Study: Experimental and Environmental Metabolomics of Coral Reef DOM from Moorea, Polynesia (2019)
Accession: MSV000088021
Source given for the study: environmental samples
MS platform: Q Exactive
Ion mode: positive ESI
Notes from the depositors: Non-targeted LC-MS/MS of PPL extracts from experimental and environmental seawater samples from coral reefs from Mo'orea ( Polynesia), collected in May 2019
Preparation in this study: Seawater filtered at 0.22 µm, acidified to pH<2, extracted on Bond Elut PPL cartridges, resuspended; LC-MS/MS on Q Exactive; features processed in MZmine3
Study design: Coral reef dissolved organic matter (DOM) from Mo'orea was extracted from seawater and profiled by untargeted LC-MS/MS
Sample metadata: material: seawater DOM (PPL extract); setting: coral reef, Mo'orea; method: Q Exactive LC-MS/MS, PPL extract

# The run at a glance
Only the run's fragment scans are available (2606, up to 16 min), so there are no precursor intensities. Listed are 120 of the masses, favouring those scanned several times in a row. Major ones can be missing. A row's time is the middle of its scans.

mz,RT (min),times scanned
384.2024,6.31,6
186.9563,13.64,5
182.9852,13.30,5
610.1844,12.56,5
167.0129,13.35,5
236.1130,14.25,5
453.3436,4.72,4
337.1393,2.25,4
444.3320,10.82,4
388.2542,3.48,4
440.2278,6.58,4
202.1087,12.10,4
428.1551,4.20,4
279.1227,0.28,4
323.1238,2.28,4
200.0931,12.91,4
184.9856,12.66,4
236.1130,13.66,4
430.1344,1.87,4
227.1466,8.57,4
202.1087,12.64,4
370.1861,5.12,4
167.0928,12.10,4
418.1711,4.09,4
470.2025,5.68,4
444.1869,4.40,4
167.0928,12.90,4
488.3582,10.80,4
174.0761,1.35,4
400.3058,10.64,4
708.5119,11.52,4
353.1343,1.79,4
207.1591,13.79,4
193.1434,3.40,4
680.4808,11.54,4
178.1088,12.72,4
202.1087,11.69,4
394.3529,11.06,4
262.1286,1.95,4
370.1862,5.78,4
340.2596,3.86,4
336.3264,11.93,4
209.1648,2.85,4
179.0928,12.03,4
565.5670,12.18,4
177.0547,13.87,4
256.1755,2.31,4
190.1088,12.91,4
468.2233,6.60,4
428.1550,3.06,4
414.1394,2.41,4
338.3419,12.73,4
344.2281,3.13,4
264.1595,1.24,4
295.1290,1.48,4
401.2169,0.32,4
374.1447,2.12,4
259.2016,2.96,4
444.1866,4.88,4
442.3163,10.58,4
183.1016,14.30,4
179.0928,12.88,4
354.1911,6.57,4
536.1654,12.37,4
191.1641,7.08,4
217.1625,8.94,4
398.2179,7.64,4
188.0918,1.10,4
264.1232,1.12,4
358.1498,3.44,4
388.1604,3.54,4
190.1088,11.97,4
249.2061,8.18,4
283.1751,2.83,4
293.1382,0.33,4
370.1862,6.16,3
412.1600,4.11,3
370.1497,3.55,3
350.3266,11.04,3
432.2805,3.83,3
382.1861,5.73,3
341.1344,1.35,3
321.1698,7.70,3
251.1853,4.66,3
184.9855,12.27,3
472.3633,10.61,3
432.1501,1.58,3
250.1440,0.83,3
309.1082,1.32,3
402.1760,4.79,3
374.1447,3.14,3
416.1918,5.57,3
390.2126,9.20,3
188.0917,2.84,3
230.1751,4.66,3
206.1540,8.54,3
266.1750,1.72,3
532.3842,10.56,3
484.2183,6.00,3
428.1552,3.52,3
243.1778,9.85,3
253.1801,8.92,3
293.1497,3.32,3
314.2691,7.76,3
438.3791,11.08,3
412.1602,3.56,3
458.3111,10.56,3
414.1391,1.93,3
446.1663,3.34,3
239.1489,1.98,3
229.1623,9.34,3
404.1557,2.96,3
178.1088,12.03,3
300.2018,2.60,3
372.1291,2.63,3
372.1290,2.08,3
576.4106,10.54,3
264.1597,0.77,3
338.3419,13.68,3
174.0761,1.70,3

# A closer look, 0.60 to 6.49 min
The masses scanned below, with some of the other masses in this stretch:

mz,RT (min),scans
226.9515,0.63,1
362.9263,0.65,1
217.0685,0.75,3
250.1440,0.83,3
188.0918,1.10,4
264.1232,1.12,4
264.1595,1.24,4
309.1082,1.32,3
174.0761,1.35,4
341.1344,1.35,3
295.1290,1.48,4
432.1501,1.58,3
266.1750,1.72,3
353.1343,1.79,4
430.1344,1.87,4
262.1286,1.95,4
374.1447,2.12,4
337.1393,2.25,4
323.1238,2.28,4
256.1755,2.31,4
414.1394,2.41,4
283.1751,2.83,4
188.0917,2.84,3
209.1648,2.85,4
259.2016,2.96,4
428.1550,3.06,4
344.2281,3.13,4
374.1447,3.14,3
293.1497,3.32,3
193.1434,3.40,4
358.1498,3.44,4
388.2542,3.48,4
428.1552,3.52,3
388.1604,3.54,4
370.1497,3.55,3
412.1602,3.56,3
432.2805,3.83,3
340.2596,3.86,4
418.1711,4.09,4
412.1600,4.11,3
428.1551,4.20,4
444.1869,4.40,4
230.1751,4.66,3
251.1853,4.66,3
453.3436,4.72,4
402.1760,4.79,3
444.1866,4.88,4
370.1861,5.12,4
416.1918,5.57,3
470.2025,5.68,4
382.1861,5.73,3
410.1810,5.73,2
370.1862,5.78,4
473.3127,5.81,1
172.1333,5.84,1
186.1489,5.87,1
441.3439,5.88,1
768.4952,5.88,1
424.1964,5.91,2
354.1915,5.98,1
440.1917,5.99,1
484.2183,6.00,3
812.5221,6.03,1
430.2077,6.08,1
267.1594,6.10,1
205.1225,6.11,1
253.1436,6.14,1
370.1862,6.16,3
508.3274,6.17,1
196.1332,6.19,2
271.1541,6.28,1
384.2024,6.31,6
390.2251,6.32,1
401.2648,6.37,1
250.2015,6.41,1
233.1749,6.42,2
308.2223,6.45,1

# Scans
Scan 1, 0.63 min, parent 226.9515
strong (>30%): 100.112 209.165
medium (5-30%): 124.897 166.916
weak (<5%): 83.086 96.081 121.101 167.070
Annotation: Likely salt cluster ion. This scan alone may not settle the call.

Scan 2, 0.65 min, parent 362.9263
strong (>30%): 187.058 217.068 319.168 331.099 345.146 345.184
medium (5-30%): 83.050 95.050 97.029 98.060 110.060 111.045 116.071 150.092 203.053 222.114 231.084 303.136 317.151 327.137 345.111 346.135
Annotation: Likely salt cluster ion. This scan alone may not settle the call.

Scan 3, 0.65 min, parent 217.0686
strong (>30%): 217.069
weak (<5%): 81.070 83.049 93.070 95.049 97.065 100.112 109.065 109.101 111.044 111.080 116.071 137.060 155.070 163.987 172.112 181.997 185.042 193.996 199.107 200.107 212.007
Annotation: Tentative composition C7H14NaO6+. This scan alone may not settle the call.

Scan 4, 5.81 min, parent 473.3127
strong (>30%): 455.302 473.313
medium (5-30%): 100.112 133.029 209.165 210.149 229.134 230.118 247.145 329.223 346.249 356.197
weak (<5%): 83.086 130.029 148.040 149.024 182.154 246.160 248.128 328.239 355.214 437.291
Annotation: Likely formula C26H40N4O4 ([M+H]+, ion C26H41N4O4+).
Peak assignments:
100.112 C6H14N+
133.029 C8H5O2+
149.024 C8H5O3+
182.154 C11H20NO+
209.165 C12H21N2O+
210.149 C12H20NO2+
229.134 C14H17N2O+
230.118 C14H16NO2+
246.160 C14H20N3O+
247.145 C14H19N2O2+
248.128 C14H18NO3+
328.239 C20H30N3O+
329.223 C20H29N2O2+
346.249 C20H32N3O2+
356.197 C20H26N3O3+
455.302 C26H39N4O3+ (loss of H2O)
473.313 precursor

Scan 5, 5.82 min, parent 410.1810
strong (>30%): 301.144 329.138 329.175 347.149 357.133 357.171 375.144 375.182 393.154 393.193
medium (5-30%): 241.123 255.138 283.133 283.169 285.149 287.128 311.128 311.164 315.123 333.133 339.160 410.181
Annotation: Ion formula C20H28NO8+; adduct and structure open.
Peak assignments:
241.123 C16H17O2+
255.138 C17H19O2+
283.133 C18H19O3+
283.169 C19H23O2+
285.149 C18H21O3+
287.128 C17H19O4+
301.144 C18H21O4+
311.128 C19H19O4+
315.123 C18H19O5+
329.138 C19H21O5+
333.133 C18H21O6+ (loss of C2H7NO2)
347.149 C19H23O6+ (loss of CH5NO2)
357.133 C20H21O6+ (loss of 2 H2O + NH3)
375.144 C20H23O7+ (loss of H2O + NH3)
393.154 C20H25O8+ (loss of NH3)
410.181 precursor

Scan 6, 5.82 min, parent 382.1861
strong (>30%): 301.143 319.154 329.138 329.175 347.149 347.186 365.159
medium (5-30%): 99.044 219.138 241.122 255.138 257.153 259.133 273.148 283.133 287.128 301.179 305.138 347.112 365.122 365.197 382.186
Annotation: Ion formula C19H28NO7+; adduct and structure open.
Peak assignments:
99.044 C5H7O2+
219.138 C14H19O2+
241.122 C16H17O2+
255.138 C17H19O2+
257.153 C17H21O2+
259.133 C16H19O3+
273.148 C17H21O3+
283.133 C18H19O3+
287.128 C17H19O4+
301.143 C18H21O4+
305.138 C17H21O5+ (loss of C2H7NO2)
319.154 C18H23O5+ (loss of CH5NO2)
329.138 C19H21O5+ (loss of 2 H2O + NH3)
347.149 C19H23O6+ (loss of H2O + NH3)
365.159 C19H25O7+ (loss of NH3)
382.186 precursor

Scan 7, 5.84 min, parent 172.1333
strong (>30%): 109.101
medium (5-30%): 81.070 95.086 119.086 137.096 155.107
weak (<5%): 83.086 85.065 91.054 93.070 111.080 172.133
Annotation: Likely formula C9H14O2 ([M+NH4]+, ion C9H18NO2+).
Peak assignments:
81.070 C6H9+ (loss of C3H9NO2)
83.086 C6H11+ (loss of C3H7NO2)
95.086 C7H11+ (loss of C2H7NO2)
109.101 C8H13+ (loss of CH5NO2)
119.086 C9H11+ (loss of 2 H2O + NH3)
137.096 C9H13O+ (loss of H2O + NH3)
155.107 C9H15O2+ (loss of NH3)
172.133 precursor

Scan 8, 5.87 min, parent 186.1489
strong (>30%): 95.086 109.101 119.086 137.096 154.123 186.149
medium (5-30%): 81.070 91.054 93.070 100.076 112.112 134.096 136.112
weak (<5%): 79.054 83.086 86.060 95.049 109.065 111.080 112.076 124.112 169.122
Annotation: Ion formula C10H20NO2+; adduct and structure open.
Peak assignments:
79.054 C6H7+
81.070 C6H9+
91.054 C7H7+
93.070 C7H9+
95.049 C6H7O+
95.086 C7H11+ (loss of C3H9NO2)
100.076 C5H10NO+ (loss of C5H10O)
109.101 C8H13+ (loss of C2H7NO2)
112.112 C7H14N+ (loss of C3H6O2)
119.086 C9H11+
134.096 C9H12N+
136.112 C9H14N+
137.096 C9H13O+
154.123 C9H16NO+ (loss of CH4O)
186.149 precursor

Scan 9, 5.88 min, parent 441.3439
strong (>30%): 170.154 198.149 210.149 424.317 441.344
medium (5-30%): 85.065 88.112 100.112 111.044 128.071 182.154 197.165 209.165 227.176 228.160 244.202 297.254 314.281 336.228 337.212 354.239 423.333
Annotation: Likely formula C23H44N4O4 ([M+H]+, ion C23H45N4O4+).
Peak assignments:
85.065 C5H9O+
88.112 C5H14N+
100.112 C6H14N+
111.044 C6H7O2+
128.071 C6H10NO2+
170.154 C10H20NO+
182.154 C11H20NO+
197.165 C11H21N2O+
198.149 C11H20NO2+
209.165 C12H21N2O+
210.149 C12H20NO2+
227.176 C12H23N2O2+
228.160 C12H22NO3+
244.202 C12H26N3O2+
297.254 C17H33N2O2+
314.281 C17H36N3O2+
354.239 C18H32N3O4+ (loss of C5H13N)
423.333 C23H43N4O3+ (loss of H2O)
424.317 C23H42N3O4+ (loss of NH3)
441.344 precursor

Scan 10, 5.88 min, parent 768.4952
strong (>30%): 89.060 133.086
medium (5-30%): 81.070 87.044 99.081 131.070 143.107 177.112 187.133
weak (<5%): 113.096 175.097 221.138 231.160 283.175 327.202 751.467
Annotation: Likely formula C34H70O17 ([M+NH4]+, ion C34H74NO17+). Class: Organooxygen compounds.
Peak assignments:
81.070 C6H9+
87.044 C4H7O2+
89.060 C4H9O2+
99.081 C6H11O+
131.070 C6H11O3+
133.086 C6H13O3+
143.107 C8H15O2+
177.112 C8H17O4+
187.133 C10H19O3+
Candidates for C34H70O17 [M+NH4]+, with the chance of each:
CCC(CO)(COCCOCCOCCOCCOCCOCCOCCO)COCCOCCOCCOCCOCCOCCOCCO (in silico) 0.07
CCC(COCCOCCOCCOCCO)(COCCOCCOCCOCCOCCO)COCCOCCOCCOCCOCCO (in silico) 0.04
something else 0.89

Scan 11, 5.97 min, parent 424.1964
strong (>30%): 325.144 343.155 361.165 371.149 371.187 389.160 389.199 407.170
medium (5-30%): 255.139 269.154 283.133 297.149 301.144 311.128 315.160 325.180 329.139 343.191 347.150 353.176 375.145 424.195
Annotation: Ion formula C21H30NO8+; adduct and structure open.
Peak assignments:
255.139 C17H19O2+
269.154 C18H21O2+
283.133 C18H19O3+
297.149 C19H21O3+
301.144 C18H21O4+
311.128 C19H19O4+
315.160 C19H23O4+
325.144 C20H21O4+
329.139 C19H21O5+
343.155 C20H23O5+
347.150 C19H23O6+ (loss of C2H7NO2)
361.165 C20H25O6+ (loss of CH5NO2)
371.149 C21H23O6+ (loss of 2 H2O + NH3)
375.145 C20H23O7+
389.160 C21H25O7+ (loss of H2O + NH3)
407.170 C21H27O8+ (loss of NH3)
424.195 precursor

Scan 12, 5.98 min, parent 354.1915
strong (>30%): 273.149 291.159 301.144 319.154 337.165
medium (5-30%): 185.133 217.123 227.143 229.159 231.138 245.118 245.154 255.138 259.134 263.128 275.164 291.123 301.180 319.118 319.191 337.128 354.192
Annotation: Likely formula C18H24O6 ([M+NH4]+, ion C18H28NO6+).
Peak assignments:
185.133 C14H17+
217.123 C14H17O2+
227.143 C16H19O+
229.159 C16H21O+
231.138 C15H19O2+
245.118 C15H17O3+
245.154 C16H21O2+
255.138 C17H19O2+
259.134 C16H19O3+
263.128 C15H19O4+ (loss of C3H9NO2)
273.149 C17H21O3+
275.164 C17H23O3+ (loss of CH5NO3)
291.123 C16H19O5+
291.159 C17H23O4+ (loss of CH5NO2)
301.144 C18H21O4+ (loss of 2 H2O + NH3)
319.154 C18H23O5+ (loss of H2O + NH3)
337.165 C18H25O6+ (loss of NH3)
354.192 precursor

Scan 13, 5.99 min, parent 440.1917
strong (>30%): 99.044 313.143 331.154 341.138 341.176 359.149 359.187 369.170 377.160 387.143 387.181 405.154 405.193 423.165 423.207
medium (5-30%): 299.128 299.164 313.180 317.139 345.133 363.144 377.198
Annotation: Likely formula C21H26O9 ([M+NH4]+, ion C21H30NO9+).
Peak assignments:
99.044 C5H7O2+
299.128 C18H19O4+
299.164 C19H23O3+
313.143 C19H21O4+
313.180 C20H25O3+
317.139 C18H21O5+
331.154 C19H23O5+
341.138 C20H21O5+
345.133 C19H21O6+
359.149 C20H23O6+
363.144 C19H23O7+ (loss of C2H7NO2)
377.160 C20H25O7+ (loss of CH5NO2)
387.143 C21H23O7+ (loss of 2 H2O + NH3)
405.154 C21H25O8+ (loss of H2O + NH3)
423.165 C21H27O9+ (loss of NH3)

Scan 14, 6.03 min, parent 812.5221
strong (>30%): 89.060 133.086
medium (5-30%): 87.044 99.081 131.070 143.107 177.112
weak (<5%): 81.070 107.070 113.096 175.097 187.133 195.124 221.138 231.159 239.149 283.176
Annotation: Likely formula C36H74O18 ([M+NH4]+, ion C36H78NO18+). Class: Organooxygen compounds.
Peak assignments:
81.070 C6H9+
87.044 C4H7O2+
89.060 C4H9O2+
99.081 C6H11O+
113.096 C7H13O+
131.070 C6H11O3+
133.086 C6H13O3+
143.107 C8H15O2+
177.112 C8H17O4+

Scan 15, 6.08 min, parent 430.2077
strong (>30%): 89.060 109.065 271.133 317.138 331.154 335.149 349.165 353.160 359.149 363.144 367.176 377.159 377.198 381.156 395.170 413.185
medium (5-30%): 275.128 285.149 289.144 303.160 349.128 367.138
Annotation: Likely formula C20H28O9 ([M+NH4]+, ion C20H32NO9+).
Peak assignments:
89.060 C4H9O2+
109.065 C7H9O+
271.133 C17H19O3+
285.149 C18H21O3+
289.144 C17H21O4+
303.160 C18H23O4+
317.138 C18H21O5+
331.154 C19H23O5+
335.149 C18H23O6+
349.128 C18H21O7+
349.165 C19H25O6+
353.160 C18H25O7+ (loss of C2H7NO2)
359.149 C20H23O6+
363.144 C19H23O7+
367.138 C18H23O8+
367.176 C19H27O7+ (loss of CH5NO2)
377.159 C20H25O7+ (loss of 2 H2O + NH3)
395.170 C20H27O8+ (loss of H2O + NH3)

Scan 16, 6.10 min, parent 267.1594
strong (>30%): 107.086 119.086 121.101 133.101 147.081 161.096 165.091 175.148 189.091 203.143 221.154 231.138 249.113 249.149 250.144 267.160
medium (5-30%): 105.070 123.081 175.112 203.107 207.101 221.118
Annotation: Level 3: related to the [M+H]+ ion of Damsin, C=C1C(=O)OC2C1CCC(C)C1CCC(=O)C12C, with +H2O (+18.0106 Da). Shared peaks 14, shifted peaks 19. Ion formula C15H23O4+. The formula is firmer than the structure.
Peak assignments:
105.070 C8H9+
107.086 C8H11+
119.086 C9H11+
121.101 C9H13+
123.081 C8H11O+
133.101 C10H13+
147.081 C10H11O+
161.096 C11H13O+
165.091 C10H13O2+
175.112 C12H15O+ (loss of C3H8O3)
175.148 C13H19+ (loss of C2H4O4)
189.091 C12H13O2+
203.143 C14H19O+ (loss of CH2O2 + H2O)
207.101 C12H15O3+ (loss of C3H8O)
221.154 C14H21O2+ (loss of CH2O2)
231.138 C15H19O2+ (loss of 2 H2O)
249.149 C15H21O3+ (loss of H2O)
267.160 precursor

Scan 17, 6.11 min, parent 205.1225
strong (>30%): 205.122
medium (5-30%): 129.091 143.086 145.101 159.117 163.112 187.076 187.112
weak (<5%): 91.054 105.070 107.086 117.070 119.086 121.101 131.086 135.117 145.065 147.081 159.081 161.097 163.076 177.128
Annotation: Ion formula C13H17O2+; adduct and structure open.
Peak assignments:
91.054 C7H7+
105.070 C8H9+
107.086 C8H11+ (loss of C5H6O2)
117.070 C9H9+ (loss of C4H8O2)
119.086 C9H11+ (loss of C4H6O2)
121.101 C9H13+ (loss of C4H4O2)
129.091 C7H13O2+ (loss of C6H4)
131.086 C10H11+ (loss of C3H6O2)
135.117 C10H15+ (loss of C3H2O2)
143.086 C11H11+ (loss of C2H6O2)
145.065 C10H9O+ (loss of C3H8O)
145.101 C11H13+ (loss of C2H4O2)
147.081 C10H11O+ (loss of C3H6O)
159.081 C11H11O+ (loss of C2H6O)
159.117 C12H15+ (loss of CH2O2)
161.097 C11H13O+ (loss of C2H4O)
163.076 C10H11O2+ (loss of C3H6)
163.112 C11H15O+ (loss of C2H2O)
177.128 C12H17O+ (loss of CO)
187.112 C13H15O+ (loss of H2O)
205.122 precursor

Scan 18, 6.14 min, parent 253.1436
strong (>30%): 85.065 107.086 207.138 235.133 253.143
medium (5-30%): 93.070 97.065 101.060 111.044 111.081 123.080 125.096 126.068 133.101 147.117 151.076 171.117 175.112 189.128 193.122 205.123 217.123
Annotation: Likely formula C14H20O4 ([M+H]+, ion C14H21O4+).
Peak assignments:
85.065 C5H9O+
93.070 C7H9+
97.065 C6H9O+
101.060 C5H9O2+
107.086 C8H11+
111.044 C6H7O2+
111.081 C7H11O+
123.080 C8H11O+
125.096 C8H13O+
133.101 C10H13+
147.117 C11H15+
151.076 C9H11O2+
171.117 C13H15+
175.112 C12H15O+ (loss of C2H6O3)
189.128 C13H17O+ (loss of CH2O2 + H2O)
193.122 C12H17O2+ (loss of C2H4O2)
205.123 C13H17O2+ (loss of CH4O2)
207.138 C13H19O2+ (loss of CH2O2)
217.123 C14H17O2+ (loss of 2 H2O)
235.133 C14H19O3+ (loss of H2O)
253.143 precursor

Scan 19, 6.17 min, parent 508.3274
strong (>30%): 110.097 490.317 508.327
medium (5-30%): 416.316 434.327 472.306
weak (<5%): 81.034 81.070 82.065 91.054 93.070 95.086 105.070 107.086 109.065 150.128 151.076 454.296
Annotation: Ion formula C28H46NO7+; adduct and structure open.
Peak assignments:
93.070 C7H9+
110.097 C7H12N+
416.316 C26H42NO3+ (loss of C2H4O4)
434.327 C26H44NO4+ (loss of C2H2O3)
472.306 C28H42NO5+ (loss of 2 H2O)
490.317 C28H44NO6+ (loss of H2O)
508.327 precursor

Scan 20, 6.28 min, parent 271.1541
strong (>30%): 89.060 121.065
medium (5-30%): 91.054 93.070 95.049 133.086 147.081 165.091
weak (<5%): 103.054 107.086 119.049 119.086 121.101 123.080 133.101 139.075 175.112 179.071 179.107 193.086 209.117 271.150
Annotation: Ion formula C14H23O5+; adduct and structure open. Class: Phenol ethers.
Peak assignments:
89.060 C4H9O2+
91.054 C7H7+
93.070 C7H9+
95.049 C6H7O+
121.065 C8H9O+
133.086 C6H13O3+
147.081 C10H11O+
165.091 C10H13O2+

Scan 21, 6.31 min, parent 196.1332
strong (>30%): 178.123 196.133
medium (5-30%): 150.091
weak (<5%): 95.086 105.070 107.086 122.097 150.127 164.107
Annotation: Ion formula C11H18NO2+; adduct and structure open.
Peak assignments:
150.091 C9H12NO+ (loss of C2H6O)
178.123 C11H16NO+ (loss of H2O)
196.133 precursor

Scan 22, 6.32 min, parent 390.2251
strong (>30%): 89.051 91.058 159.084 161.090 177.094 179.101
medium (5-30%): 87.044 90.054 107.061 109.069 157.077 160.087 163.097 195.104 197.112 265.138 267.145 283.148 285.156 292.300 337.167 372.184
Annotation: Small ions: 87.044 C4H7O2+.

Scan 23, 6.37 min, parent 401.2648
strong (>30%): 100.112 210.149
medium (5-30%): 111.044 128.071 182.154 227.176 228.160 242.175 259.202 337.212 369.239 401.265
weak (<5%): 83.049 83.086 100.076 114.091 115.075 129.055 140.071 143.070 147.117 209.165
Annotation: Likely formula C20H36N2O6 ([M+H]+, ion C20H37N2O6+). Class: Fatty Acyls.
Peak assignments:
100.112 C6H14N+
111.044 C6H7O2+
114.091 C6H12NO+
128.071 C6H10NO2+
140.071 C7H10NO2+
182.154 C11H20NO+
210.149 C12H20NO2+
227.176 C12H23N2O2+
228.160 C12H22NO3+
242.175 C13H24NO3+
259.202 C13H27N2O3+
337.212 C18H29N2O4+
369.239 C19H33N2O5+ (loss of CH4O)
401.265 precursor
Candidates for C20H36N2O6 [M+H]+, with the chance of each:
COC(=O)CCCCC(=O)NCCCCCCNC(=O)CCCCC(=O)OC 0.24
O=C(O)CCCCCC(=O)NCCCCCCNC(=O)CCCCCC(=O)O 0.03
something else 0.73

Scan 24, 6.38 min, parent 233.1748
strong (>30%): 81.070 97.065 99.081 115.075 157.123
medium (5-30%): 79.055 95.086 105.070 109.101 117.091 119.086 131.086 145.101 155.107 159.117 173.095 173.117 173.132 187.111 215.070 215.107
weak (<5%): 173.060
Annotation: Ion formula C12H25O4+; adduct and structure open.
Peak assignments:
79.055 C6H7+
81.070 C6H9+
95.086 C7H11+
97.065 C6H9O+
99.081 C6H11O+
105.070 C8H9+
109.101 C8H13+
115.075 C6H11O2+
117.091 C6H13O2+
119.086 C9H11+
131.086 C10H11+
145.101 C11H13+
155.107 C9H15O2+
157.123 C9H17O2+ (loss of C3H8O2)
173.117 C9H17O3+ (loss of C3H8O)

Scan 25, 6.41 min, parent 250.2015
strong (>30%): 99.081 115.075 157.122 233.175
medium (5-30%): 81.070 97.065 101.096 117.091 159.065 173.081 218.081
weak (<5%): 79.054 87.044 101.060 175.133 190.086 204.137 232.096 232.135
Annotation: Likely formula C12H24O4 ([M+NH4]+, ion C12H28NO4+).
Peak assignments:
81.070 C6H9+
97.065 C6H9O+
99.081 C6H11O+
101.060 C5H9O2+
101.096 C6H13O+
115.075 C6H11O2+
117.091 C6H13O2+
157.122 C9H17O2+
233.175 C12H25O4+ (loss of NH3)

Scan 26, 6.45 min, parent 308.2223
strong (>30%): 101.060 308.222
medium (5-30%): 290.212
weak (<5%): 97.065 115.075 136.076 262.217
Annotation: Likely formula C18H29NO3 ([M+H]+, ion C18H30NO3+).
Peak assignments:
101.060 C5H9O2+
115.075 C6H11O2+
290.212 C18H28NO2+ (loss of H2O)
308.222 precursor

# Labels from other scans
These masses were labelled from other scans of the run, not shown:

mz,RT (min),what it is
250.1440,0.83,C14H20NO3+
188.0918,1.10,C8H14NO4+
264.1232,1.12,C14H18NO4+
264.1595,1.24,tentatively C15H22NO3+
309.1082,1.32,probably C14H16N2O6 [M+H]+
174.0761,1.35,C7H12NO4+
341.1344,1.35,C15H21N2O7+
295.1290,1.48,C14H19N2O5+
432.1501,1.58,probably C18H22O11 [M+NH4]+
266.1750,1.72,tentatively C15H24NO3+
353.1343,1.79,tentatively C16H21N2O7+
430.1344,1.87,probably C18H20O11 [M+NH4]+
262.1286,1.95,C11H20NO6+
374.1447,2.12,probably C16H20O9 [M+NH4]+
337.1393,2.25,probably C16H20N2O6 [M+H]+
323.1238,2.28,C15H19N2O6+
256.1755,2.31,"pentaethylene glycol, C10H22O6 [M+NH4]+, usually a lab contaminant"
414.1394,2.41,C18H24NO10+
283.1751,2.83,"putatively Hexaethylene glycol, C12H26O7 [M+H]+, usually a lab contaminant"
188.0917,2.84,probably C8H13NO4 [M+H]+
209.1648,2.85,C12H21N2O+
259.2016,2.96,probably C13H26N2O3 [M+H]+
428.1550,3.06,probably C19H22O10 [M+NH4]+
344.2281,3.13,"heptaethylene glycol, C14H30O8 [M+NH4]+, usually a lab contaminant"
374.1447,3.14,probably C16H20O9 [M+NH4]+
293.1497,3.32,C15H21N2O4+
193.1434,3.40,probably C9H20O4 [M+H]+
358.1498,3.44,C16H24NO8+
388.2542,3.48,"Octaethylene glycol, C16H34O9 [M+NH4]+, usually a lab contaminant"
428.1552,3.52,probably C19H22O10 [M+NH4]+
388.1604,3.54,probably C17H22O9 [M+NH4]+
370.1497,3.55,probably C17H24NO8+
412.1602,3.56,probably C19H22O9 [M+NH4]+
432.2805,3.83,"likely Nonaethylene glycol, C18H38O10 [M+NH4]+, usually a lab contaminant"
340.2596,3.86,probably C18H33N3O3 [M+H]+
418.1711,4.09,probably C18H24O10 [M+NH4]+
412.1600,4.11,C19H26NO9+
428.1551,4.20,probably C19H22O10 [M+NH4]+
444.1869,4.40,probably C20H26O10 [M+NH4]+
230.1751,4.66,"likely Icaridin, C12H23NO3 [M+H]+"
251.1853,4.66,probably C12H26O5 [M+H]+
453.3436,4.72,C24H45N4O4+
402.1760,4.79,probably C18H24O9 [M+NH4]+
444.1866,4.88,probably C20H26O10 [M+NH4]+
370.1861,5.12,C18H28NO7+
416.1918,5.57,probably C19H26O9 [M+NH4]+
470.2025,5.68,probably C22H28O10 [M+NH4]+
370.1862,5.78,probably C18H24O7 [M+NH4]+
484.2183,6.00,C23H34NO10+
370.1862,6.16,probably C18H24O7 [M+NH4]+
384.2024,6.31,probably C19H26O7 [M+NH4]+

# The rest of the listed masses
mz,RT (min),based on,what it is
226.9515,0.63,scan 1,probably a salt cluster ion
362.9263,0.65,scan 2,probably a salt cluster ion
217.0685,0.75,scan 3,tentatively C7H14NaO6+
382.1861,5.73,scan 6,C19H28NO7+
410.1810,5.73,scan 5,C20H28NO8+
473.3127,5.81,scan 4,probably C26H40N4O4 [M+H]+
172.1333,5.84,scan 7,probably C9H14O2 [M+NH4]+
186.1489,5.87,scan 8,C10H20NO2+
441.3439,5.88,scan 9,probably C23H44N4O4 [M+H]+
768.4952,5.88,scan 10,"probably C34H70O17 [M+NH4]+, in a PEG-type series, so probably a contaminant"
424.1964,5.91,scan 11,C21H30NO8+
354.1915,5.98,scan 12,probably C18H24O6 [M+NH4]+
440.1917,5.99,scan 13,probably C21H26O9 [M+NH4]+
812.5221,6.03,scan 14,"probably C36H74O18 [M+NH4]+, in a PEG-type series, so probably a contaminant"
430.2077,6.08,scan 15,probably C20H28O9 [M+NH4]+
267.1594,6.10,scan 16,C15H23O4+
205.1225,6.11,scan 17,C13H17O2+
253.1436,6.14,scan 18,probably C14H20O4 [M+H]+
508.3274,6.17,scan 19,C28H46NO7+
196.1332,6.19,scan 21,C11H18NO2+
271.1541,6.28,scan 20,C14H23O5+
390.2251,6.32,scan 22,not assigned
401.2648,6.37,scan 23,probably C20H36N2O6 [M+H]+
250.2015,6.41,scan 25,probably C12H24O4 [M+NH4]+
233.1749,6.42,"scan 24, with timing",probably [M+H]+ of the molecule that gives 250.2015 (C12H24O4)
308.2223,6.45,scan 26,probably C18H29NO3 [M+H]+

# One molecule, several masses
- At 6.41 min, 2 masses probably come from one molecule, C12H24O4: 250.2015 [M+NH4]+ and 233.1749 [M+H]+.